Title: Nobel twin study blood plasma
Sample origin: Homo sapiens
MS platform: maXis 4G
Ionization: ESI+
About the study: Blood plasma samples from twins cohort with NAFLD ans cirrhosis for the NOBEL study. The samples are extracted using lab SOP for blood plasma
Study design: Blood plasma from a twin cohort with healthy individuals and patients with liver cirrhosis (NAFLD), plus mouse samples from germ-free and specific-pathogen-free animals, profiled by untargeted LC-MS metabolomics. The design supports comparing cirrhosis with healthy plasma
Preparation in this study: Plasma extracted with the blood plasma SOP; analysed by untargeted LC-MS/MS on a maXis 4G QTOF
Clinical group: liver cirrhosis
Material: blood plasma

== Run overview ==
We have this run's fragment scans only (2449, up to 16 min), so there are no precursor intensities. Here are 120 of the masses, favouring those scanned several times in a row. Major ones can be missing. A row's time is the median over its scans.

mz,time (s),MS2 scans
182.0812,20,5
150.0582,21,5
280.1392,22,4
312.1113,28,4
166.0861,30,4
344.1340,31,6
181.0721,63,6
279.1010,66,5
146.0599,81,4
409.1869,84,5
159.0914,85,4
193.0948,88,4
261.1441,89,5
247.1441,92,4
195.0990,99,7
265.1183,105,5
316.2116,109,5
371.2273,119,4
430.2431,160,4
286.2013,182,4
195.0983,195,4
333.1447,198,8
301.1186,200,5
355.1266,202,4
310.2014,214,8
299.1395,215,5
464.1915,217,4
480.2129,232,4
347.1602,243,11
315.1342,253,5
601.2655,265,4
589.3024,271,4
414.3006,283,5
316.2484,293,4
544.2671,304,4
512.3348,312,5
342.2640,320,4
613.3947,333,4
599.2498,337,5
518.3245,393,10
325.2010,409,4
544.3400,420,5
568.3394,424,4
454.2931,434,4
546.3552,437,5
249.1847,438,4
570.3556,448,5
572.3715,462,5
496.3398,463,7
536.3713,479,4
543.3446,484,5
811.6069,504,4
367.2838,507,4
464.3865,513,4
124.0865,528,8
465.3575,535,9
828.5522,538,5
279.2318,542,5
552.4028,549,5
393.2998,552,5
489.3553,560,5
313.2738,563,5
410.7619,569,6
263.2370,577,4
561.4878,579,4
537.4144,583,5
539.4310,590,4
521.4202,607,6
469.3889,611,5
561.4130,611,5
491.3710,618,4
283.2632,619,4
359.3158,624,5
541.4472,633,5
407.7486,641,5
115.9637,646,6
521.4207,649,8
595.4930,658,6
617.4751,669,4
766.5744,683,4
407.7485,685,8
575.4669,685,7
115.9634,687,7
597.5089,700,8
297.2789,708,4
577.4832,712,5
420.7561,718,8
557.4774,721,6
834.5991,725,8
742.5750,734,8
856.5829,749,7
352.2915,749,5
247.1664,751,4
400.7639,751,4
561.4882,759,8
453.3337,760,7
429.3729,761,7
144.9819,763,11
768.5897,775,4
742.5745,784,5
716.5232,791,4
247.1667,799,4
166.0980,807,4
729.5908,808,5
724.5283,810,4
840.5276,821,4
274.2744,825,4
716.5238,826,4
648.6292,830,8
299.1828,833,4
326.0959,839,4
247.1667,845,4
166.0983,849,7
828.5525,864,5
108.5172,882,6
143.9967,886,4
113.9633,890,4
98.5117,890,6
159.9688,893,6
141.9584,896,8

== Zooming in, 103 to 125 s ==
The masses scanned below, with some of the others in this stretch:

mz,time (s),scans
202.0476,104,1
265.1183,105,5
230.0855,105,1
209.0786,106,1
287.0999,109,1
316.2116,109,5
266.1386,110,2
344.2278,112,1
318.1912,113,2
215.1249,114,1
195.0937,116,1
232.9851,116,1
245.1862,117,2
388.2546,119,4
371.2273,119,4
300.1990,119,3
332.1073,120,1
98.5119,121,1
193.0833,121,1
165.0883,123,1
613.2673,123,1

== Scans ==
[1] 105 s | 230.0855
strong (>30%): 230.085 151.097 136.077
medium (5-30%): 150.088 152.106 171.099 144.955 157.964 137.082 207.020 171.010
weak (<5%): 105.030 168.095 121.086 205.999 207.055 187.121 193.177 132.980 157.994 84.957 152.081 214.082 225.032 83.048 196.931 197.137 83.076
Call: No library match. Formula: undetermined.

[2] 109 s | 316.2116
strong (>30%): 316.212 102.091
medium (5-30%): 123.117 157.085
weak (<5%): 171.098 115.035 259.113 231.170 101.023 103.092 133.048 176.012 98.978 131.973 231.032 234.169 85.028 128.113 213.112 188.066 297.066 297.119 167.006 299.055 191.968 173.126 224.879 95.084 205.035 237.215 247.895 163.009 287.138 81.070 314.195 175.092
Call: Best ion formula, uncertain: C16H30NO5+. A better scan would help confirm this.
Possible structures (probability): Artemether, COC1OC2OC3(C)CCC4C(C)CCC(C1C)C24OO3 as [M+NH4]+ (7%); COC(=O)CCC(=O)OCCN1C(C)(C)CC(O)CC1(C)C as [M+H]+ (3%); something else (90%)
Peaks: 85.028 C4H5O2+; 101.023 C4H5O3+; 102.091 C5H12NO+; 123.117 C9H15+; 133.048 C5H9O4+; 157.085 C8H13O3+; 213.112 C11H17O4+; 234.169 C11H24NO4+ (C5H6O lost); 316.212 C16H30NO5+ (precursor)

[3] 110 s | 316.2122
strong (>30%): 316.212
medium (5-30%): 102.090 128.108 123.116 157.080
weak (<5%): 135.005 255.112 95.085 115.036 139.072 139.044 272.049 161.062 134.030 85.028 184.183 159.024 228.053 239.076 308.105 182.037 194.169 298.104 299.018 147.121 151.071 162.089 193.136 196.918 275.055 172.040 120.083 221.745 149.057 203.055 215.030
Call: Best ion formula, uncertain: C16H30NO5+. A better scan would help confirm this.

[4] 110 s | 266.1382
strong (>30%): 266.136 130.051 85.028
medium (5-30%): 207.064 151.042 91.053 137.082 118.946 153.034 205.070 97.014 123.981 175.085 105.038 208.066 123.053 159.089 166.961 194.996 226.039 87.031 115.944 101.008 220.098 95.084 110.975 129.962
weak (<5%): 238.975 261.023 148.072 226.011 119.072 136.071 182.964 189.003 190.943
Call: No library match. Formula: undetermined. Losses from the precursor: C3H9N to 207.064. Small ions: 137.082 C6H9N4+, 85.028 C4H5O2+.

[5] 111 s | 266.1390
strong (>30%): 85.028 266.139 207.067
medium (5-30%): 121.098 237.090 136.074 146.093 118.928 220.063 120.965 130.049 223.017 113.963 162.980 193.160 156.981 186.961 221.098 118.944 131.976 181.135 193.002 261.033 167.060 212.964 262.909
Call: Best ion formula, uncertain: C14H20NO4+.

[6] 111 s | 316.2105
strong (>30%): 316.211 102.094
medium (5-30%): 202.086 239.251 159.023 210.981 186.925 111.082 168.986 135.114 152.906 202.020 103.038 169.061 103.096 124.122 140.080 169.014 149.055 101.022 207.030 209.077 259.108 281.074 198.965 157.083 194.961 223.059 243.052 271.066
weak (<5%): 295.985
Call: Best ion formula, uncertain: C16H30NO5+. A better scan would help confirm this. Much of the strong signal is not assigned to this ion.

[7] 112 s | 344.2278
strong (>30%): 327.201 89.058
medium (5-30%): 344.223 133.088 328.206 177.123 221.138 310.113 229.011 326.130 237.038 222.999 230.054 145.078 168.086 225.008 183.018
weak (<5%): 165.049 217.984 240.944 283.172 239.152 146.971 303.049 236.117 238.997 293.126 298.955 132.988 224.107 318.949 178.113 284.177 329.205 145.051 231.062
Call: [M+NH4]+ of C14H30O8; best candidate, uncertain: heptaethylene glycol, OCCOCCOCCOCCOCCOCCOCCO. A better scan would help confirm this.
Possible structures for C14H30O8 [M+NH4]+ (probability): heptaethylene glycol, OCCOCCOCCOCCOCCOCCOCCO (54%); something else (46%)
Peaks: 89.058 C4H9O2+; 168.086 C5H14NO5+; 327.201 C14H31O8+ (NH3 lost)

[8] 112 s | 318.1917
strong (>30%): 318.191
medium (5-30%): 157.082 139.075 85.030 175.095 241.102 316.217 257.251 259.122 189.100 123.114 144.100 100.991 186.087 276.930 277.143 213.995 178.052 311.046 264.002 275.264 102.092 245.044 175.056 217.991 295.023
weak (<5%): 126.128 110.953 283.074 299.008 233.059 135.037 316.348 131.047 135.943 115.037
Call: Best ion formula, uncertain: C15H28NO6+. A better scan would help confirm this.

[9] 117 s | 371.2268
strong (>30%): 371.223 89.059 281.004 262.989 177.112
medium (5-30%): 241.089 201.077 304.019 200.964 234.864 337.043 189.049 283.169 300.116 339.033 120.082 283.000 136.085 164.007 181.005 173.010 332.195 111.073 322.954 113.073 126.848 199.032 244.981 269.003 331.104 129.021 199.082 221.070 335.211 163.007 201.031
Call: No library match. Formula: undetermined. Small ions: 89.059 C4H9O2+.

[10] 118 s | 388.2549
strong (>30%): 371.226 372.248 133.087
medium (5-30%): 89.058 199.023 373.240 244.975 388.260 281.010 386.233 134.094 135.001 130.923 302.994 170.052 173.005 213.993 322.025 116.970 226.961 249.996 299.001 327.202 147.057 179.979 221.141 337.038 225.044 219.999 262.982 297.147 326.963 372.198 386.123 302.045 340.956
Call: Composition C16H38NO9+; not identified further. A better scan would help confirm this.

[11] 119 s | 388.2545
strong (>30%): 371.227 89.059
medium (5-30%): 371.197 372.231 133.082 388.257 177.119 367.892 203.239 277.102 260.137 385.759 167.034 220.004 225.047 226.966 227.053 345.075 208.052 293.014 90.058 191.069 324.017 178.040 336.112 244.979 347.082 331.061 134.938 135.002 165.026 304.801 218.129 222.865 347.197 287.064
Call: Composition C16H38NO9+; not identified further. A better scan would help confirm this.

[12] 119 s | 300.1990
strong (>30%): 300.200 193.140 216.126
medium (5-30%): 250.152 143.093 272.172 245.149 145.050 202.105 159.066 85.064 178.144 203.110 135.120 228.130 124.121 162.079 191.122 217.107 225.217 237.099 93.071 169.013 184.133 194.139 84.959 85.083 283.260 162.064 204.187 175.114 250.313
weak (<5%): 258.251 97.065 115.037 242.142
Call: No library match. Formula: undetermined.

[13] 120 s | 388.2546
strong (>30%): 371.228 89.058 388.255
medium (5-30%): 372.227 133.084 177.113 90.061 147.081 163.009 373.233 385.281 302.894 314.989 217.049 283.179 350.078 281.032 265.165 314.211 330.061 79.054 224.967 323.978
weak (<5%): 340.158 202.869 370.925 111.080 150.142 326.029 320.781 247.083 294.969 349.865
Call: Composition C16H38NO9+; not identified further. A better scan would help confirm this.

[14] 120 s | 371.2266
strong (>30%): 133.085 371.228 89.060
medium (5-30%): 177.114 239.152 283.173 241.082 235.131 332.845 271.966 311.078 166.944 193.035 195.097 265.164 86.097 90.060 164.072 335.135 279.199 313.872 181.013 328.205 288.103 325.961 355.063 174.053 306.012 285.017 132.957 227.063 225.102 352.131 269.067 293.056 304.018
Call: Best ion formula, uncertain: C16H35O9+.
Peaks: 89.060 C4H9O2+; 133.085 C6H13O3+; 265.164 C12H25O6+; 371.228 C16H35O9+ (precursor)

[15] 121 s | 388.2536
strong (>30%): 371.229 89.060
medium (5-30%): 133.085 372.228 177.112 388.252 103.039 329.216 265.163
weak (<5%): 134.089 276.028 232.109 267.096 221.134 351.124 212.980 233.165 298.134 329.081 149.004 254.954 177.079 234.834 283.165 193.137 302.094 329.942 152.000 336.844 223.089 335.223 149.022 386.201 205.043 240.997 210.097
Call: Composition C16H38NO9+; not identified further. A better scan would help confirm this.

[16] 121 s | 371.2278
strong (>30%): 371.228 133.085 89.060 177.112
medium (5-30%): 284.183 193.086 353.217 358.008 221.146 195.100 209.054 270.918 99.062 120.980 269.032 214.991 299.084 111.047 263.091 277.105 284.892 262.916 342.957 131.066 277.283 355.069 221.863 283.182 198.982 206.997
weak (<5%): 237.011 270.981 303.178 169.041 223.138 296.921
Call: Best ion formula, uncertain: C16H35O9+.
Peaks: 89.060 C4H9O2+; 133.085 C6H13O3+; 177.112 C8H17O4+; 193.086 C11H13O3+; 195.100 C11H15O3+; 353.217 C16H33O8+ (H2O lost); 371.228 C16H35O9+ (precursor)

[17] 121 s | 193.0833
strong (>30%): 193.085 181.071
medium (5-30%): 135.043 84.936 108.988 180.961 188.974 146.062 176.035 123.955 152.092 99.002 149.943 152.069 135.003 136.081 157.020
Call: Best ion formula, uncertain: C9H14NaO3+. This ion alone may not settle the call.

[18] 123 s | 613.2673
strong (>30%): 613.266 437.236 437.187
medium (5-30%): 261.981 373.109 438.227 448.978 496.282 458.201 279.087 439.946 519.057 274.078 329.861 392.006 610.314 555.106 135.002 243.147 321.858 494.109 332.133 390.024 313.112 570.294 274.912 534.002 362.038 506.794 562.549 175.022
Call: Best ion formula, uncertain: C24H46NaO16+. This ion alone may not settle the call.

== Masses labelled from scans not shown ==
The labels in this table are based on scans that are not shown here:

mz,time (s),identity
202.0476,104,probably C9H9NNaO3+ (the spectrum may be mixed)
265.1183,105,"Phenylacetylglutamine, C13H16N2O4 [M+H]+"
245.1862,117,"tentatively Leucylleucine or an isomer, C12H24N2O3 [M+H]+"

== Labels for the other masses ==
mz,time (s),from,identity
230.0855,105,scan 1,unknown
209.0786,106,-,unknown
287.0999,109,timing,probably [M+Na]+ of the molecule that gives 265.1183 (Phenylacetylglutamine)
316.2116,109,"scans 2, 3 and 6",tentatively C16H30NO5+
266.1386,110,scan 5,tentatively C14H20NO4+
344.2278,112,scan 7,"tentatively heptaethylene glycol, C14H30O8 [M+NH4]+, usually a lab contaminant"
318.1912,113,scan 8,tentatively C15H28NO6+
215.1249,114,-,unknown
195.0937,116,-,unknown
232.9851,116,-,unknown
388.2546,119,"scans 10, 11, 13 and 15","probably C16H38NO9+, in a PEG-type series, so probably a contaminant"
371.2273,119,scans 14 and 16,tentatively C16H35O9+
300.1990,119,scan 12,unknown
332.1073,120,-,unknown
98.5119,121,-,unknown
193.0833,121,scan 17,tentatively C9H14NaO3+
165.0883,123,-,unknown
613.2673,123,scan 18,tentatively C24H46NaO16+

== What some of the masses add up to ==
- At 105 s, 2 masses probably come from one molecule, Phenylacetylglutamine (C13H16N2O4): 265.1183 [M+H]+ and 287.0999 [M+Na]+.